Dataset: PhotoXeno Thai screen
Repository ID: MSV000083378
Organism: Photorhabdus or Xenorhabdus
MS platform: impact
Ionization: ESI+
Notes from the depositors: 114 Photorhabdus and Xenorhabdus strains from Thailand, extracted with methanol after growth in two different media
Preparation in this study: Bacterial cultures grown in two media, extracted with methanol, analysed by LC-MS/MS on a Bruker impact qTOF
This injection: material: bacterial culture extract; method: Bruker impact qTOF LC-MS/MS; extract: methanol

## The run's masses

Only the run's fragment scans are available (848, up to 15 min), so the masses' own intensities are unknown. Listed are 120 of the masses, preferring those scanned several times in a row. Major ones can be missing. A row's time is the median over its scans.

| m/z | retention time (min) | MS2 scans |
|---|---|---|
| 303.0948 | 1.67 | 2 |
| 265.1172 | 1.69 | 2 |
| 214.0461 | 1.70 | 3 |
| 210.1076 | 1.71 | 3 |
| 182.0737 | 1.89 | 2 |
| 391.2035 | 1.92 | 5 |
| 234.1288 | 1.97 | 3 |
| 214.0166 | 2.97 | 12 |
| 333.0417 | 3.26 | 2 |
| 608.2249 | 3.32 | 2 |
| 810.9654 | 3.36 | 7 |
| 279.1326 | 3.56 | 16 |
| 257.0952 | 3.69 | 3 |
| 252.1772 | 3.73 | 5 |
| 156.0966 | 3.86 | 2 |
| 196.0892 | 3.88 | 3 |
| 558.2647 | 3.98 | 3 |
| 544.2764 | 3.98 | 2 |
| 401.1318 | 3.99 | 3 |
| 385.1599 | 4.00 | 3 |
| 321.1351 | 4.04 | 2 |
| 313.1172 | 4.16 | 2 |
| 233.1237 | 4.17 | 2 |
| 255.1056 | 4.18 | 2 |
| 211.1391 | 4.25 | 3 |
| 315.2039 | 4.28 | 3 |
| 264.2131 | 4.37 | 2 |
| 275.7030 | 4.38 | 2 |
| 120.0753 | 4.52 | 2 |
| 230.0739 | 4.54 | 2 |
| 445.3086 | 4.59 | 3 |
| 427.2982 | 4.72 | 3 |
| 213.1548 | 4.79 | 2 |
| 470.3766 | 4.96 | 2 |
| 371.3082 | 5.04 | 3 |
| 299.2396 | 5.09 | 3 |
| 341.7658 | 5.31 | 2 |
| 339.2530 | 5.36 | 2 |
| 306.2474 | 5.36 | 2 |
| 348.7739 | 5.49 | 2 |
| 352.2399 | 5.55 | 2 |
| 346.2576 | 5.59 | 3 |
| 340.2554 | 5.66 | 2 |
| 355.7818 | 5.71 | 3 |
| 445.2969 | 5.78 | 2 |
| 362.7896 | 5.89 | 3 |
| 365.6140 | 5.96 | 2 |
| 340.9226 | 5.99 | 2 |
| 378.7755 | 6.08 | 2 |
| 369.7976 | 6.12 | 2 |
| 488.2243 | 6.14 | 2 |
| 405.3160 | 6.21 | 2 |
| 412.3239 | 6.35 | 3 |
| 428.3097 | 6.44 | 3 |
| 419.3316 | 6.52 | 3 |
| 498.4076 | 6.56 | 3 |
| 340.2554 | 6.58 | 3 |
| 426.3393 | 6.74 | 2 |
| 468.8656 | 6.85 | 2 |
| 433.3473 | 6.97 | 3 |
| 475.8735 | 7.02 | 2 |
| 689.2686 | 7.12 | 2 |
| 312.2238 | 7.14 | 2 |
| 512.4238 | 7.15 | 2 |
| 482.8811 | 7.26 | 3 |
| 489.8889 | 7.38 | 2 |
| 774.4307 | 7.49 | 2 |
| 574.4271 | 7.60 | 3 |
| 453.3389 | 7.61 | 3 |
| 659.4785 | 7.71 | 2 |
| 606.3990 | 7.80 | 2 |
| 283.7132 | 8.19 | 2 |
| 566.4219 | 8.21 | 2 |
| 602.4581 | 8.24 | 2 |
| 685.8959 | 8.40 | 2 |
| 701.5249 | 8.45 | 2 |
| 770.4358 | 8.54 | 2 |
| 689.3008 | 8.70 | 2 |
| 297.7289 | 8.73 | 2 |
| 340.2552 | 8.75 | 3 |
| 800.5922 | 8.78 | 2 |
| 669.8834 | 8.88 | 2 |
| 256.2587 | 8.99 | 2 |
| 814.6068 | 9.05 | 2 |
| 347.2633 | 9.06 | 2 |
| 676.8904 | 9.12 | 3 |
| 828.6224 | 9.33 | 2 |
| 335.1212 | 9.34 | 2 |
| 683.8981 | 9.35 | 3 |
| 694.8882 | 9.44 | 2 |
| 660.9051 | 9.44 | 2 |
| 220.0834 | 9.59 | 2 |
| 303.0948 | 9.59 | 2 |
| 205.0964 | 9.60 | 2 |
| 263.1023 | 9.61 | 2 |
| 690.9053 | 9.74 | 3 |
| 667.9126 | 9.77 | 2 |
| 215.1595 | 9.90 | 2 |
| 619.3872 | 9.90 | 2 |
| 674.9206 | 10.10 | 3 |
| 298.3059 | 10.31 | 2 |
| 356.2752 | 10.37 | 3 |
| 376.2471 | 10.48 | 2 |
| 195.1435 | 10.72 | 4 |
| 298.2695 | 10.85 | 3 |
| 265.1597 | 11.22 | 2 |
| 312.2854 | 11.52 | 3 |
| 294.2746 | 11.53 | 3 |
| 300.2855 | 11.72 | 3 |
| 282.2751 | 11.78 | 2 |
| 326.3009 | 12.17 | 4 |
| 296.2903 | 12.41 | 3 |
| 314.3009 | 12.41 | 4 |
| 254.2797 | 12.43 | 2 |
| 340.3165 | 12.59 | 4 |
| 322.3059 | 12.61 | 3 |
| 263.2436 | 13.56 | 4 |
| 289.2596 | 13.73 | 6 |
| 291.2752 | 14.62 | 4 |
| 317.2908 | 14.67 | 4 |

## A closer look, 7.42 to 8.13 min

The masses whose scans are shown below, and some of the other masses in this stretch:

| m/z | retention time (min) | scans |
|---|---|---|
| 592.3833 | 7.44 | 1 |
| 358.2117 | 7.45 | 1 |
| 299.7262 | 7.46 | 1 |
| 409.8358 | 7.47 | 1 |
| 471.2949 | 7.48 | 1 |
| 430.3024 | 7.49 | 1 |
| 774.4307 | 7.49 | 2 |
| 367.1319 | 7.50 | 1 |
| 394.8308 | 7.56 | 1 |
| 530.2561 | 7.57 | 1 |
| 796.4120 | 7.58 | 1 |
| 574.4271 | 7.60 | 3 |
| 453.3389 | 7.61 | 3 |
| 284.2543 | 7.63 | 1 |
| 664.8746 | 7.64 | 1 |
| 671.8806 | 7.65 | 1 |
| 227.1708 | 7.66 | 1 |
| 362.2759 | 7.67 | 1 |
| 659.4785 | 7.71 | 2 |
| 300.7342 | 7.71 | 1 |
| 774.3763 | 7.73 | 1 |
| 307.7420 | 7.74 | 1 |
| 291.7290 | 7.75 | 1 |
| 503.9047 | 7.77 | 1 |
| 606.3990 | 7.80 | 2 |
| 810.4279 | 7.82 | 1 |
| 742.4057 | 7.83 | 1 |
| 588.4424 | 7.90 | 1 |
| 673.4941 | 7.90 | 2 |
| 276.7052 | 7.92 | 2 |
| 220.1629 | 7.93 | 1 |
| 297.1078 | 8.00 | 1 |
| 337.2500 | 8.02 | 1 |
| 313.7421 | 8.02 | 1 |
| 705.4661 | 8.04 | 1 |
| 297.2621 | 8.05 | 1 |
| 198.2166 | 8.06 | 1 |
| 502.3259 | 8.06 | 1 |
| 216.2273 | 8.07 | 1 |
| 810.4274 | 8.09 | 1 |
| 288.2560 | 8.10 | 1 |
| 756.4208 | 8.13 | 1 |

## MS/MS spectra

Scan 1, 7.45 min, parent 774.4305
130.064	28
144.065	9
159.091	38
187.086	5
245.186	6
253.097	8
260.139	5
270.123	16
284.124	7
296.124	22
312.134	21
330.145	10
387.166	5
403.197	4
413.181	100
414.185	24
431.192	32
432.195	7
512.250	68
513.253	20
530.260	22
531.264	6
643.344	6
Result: C38H60N7O10+; most likely C38H59N7O10 as [M+H]+. No structure assigned.
Assigned peaks: 187.086 C11H11N2O+; 159.091 C10H11N2+; 144.065 C6H10NO3+; 130.064 C9H8N+

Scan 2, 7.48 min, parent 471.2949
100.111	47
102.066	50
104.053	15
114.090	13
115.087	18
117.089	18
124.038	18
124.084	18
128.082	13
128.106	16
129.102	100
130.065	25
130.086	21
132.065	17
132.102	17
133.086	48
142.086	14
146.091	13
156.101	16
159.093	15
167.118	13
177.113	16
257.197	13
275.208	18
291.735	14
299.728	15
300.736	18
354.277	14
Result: Fragments with one fitting formula: 115.087 C5H11N2O+, 100.111 C6H14N+.

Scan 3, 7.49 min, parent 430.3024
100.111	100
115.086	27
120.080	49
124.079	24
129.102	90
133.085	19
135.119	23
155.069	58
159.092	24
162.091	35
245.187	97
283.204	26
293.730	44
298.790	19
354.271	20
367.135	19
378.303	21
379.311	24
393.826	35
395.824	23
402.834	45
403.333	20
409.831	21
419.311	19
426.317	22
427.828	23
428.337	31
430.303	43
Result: Fragments with one fitting formula: 115.086 C5H11N2O+, 100.111 C6H14N+.

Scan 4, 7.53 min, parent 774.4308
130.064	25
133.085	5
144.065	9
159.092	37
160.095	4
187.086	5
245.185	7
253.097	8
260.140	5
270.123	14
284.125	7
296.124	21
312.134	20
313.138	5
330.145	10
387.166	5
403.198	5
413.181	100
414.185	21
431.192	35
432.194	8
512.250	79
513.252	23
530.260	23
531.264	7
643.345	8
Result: C38H60N7O10+; most likely C38H59N7O10 as [M+H]+. No structure assigned.
Assigned peaks: 253.097 C15H13N2O2+; 245.185 C12H25N2O3+; 187.086 C11H11N2O+; 159.092 C10H11N2+; 144.065 C6H10NO3+; 130.064 C9H8N+

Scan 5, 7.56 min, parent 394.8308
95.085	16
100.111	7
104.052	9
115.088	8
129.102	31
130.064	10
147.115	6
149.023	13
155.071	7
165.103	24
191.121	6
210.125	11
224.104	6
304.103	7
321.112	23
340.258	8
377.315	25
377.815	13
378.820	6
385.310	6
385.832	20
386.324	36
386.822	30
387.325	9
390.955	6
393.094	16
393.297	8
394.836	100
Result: Fragments with one fitting formula: 115.088 C5H11N2O+, 100.111 C6H14N+.

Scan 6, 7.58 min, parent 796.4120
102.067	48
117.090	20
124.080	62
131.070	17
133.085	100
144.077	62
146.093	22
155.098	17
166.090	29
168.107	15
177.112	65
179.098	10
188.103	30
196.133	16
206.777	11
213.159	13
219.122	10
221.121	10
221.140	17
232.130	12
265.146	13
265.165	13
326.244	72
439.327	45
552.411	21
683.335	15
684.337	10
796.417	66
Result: Ion formula probably C38H59N7NaO10+. Another ion of the same compound would help confirm this.
Assigned peaks: 796.417 C38H59N7NaO10+ (precursor); 196.133 C11H18NO2+; 131.070 C6H11O3+; 117.090 C6H13O2+

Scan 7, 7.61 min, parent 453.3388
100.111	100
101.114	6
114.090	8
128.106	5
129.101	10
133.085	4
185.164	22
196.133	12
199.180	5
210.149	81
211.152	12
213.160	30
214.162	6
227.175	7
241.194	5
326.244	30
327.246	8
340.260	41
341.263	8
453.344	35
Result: Ion formula probably C24H45N4O4+.
Assigned peaks: 453.344 C24H45N4O4+ (precursor); 241.194 C18H25+; 227.175 C12H23N2O2+; 213.160 C11H21N2O2+; 210.149 C12H20NO2+; 199.180 C11H23N2O+; 196.133 C11H18NO2+; 185.164 C10H21N2O+; 129.101 C6H13N2O+; 128.106 C7H14NO+; 114.090 C6H12NO+; 100.111 C6H14N+

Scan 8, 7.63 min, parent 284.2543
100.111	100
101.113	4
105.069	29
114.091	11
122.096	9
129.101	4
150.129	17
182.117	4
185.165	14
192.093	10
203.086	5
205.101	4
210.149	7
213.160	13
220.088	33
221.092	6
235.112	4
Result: Fragments with one fitting formula: 100.111 C6H14N+.

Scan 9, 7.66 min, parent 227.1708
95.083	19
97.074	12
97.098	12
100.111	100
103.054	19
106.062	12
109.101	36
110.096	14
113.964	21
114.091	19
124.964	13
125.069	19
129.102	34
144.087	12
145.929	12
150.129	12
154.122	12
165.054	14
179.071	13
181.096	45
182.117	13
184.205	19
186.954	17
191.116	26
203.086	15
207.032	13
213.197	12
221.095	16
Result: Fragments with one fitting formula: 100.111 C6H14N+.

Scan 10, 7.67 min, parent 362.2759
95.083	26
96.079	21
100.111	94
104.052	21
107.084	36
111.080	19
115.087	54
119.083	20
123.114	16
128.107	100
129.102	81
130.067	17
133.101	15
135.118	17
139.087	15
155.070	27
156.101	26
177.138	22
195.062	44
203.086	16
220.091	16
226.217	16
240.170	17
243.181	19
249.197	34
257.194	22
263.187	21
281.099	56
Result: Fragments with one fitting formula: 139.087 C7H11N2O+, 115.087 C5H11N2O+, 100.111 C6H14N+.

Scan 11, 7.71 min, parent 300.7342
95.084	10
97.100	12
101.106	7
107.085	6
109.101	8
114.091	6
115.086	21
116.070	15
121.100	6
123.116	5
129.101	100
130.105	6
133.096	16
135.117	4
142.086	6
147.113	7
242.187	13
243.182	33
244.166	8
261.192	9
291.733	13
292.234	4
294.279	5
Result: Fragments with one fitting formula: 97.100 C7H13+.

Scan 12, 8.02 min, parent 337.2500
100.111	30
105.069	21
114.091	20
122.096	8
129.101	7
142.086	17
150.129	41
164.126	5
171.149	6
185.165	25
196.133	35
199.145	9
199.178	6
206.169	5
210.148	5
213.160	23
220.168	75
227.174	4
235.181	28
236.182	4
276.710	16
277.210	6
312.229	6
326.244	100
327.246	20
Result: Fragments with one fitting formula: 164.126 C7H18NO3+, 100.111 C6H14N+.

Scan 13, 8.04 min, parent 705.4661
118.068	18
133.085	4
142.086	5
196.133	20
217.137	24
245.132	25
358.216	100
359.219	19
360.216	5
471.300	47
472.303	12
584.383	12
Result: Tentatively CNC(C(=O)NC(C(=O)N(C)C(CCSC)C(=O)N(C)C(C(=O)N(C)C(C(=O)NCCc1ccccc1)C(C)C)C(C)C)C(C)C)C(C)C or a related isomer (C37H64N6O5S, [M+H]+). Class: Carboxylic acids and derivatives.
Assigned peaks: 217.137 C10H21N2OS+; 196.133 C11H18NO2+; 142.086 C7H12NO2+; 118.068 C5H12NS+

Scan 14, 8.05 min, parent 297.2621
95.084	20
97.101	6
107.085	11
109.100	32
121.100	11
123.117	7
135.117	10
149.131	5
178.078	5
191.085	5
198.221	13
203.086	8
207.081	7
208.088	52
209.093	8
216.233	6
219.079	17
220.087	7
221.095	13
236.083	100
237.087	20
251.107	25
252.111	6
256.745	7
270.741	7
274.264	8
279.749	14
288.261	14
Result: Fragments with one fitting formula: 123.117 C9H15+, 97.101 C7H13+.

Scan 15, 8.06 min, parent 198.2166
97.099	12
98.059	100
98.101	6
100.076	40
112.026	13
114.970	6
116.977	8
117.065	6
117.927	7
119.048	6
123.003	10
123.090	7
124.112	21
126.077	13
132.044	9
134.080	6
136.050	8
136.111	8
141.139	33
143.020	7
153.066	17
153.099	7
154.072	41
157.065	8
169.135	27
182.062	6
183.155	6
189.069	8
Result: No annotation.

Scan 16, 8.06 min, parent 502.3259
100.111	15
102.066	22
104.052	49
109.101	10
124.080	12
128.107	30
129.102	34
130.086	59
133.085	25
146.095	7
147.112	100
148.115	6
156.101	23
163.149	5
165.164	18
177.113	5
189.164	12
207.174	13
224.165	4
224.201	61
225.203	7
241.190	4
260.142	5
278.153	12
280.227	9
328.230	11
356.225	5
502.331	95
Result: C25H48N3O5S+; most likely C25H47N3O5S as [M+H]+. No structure assigned. Class: Carboxylic acids and derivatives.
Possible structures for C25H47N3O5S [M+H]+ (probability): CCCCC=CCCCCCC(O)CC(=O)NC(CCSC)C(=O)NC(CCCCN)C(=O)O (in silico) 0.10; none of these 0.90
Assigned peaks: 502.331 C25H48N3O5S+ (precursor); 356.225 C19H34NO3S+ (C6H14N2O2 lost); 328.230 C18H34NO2S+ (C7H14N2O3 lost); 280.227 C17H30NO2+; 278.153 C11H24N3O3S+; 241.190 C13H25N2O2+; 224.201 C14H26NO+; 224.165 C13H22NO2+; 207.174 C14H23O+; 165.164 C12H21+; 156.101 C8H14NO2+; 147.112 C6H15N2O2+; 146.095 C10H12N+; 130.086 C6H12NO2+; 129.102 C6H13N2O+; 128.107 C7H14NO+; 109.101 C8H13+; 104.052 C4H10NS+; 102.066 C3H8N3O+; 100.111 C6H14N+

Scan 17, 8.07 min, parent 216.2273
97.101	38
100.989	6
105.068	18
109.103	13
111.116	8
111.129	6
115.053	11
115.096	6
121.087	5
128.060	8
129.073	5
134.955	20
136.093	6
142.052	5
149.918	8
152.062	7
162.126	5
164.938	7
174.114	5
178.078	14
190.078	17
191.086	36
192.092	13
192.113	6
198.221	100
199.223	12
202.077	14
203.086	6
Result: Not annotated.

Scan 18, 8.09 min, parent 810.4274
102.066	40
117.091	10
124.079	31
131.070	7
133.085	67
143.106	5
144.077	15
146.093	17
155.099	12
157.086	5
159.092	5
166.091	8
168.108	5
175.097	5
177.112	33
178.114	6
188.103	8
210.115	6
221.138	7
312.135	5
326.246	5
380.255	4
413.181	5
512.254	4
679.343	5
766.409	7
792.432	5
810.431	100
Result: Ion formula probably C39H61N7NaO10+. Another ion of the same compound would help confirm this.
Assigned peaks: 810.431 C39H61N7NaO10+ (precursor); 159.092 C10H11N2+; 157.086 C8H13O3+; 143.106 C8H15O2+; 131.070 C6H11O3+; 117.091 C6H13O2+; 102.066 C3H8N3O+

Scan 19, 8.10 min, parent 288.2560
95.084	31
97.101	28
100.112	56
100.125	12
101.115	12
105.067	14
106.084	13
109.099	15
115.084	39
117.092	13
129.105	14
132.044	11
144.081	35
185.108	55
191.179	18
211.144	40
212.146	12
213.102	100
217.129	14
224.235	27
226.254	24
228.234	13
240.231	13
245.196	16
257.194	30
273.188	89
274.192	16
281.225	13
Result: Neutral losses: C2H4O2 to 228.234. Fragments with one fitting formula: 117.092 C6H13O2+, 100.112 C6H14N+, 97.101 C7H13+.

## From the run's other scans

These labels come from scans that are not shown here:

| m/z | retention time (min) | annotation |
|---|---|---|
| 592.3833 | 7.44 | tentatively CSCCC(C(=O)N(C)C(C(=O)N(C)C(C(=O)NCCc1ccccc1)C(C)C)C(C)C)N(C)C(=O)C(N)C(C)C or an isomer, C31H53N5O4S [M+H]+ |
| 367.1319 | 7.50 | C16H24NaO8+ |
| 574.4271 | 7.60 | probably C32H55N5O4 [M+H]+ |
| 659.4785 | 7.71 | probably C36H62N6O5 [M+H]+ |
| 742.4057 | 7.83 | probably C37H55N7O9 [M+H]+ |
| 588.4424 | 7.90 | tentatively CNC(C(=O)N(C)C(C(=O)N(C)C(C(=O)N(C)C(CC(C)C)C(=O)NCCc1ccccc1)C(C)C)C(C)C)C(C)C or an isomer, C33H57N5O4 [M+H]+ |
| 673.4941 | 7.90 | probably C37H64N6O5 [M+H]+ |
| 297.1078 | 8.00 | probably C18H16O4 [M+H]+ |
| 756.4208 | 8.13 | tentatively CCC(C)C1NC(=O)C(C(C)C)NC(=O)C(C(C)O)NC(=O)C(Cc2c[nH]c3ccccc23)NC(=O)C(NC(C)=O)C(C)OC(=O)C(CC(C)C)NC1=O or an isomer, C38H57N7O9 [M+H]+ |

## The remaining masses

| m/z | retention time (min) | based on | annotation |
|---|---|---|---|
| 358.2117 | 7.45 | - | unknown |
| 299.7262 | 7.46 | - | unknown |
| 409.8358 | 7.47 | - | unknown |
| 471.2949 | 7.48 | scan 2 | unknown |
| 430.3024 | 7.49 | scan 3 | unknown |
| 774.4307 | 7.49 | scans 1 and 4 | probably C38H59N7O10 [M+H]+ |
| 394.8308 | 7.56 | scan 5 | unknown |
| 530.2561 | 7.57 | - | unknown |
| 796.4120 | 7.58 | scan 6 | tentatively C38H59N7NaO10+ |
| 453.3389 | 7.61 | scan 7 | tentatively C24H45N4O4+ |
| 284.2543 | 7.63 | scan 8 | unknown |
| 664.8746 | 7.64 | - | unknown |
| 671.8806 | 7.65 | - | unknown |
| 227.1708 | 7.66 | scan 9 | unknown |
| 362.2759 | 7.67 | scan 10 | unknown |
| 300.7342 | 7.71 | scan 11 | unknown |
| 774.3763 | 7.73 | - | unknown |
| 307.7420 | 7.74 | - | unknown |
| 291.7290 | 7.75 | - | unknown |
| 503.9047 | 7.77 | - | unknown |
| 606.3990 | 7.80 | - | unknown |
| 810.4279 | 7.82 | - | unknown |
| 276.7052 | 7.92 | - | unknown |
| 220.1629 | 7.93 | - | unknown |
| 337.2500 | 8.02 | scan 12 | unknown |
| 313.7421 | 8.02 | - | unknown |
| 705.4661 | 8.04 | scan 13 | tentatively CNC(C(=O)NC(C(=O)N(C)C(CCSC)C(=O)N(C)C(C(=O)N(C)C(C(=O)NCCc1ccccc1)C(C)C)C(C)C)C(C)C)C(C)C or an isomer, C37H64N6O5S [M+H]+ |
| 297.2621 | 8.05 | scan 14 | unknown |
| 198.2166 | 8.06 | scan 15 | unknown |
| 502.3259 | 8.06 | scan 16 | probably C25H47N3O5S [M+H]+ |
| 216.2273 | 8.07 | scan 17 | unknown |
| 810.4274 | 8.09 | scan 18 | tentatively C39H61N7NaO10+ |
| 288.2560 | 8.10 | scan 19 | unknown |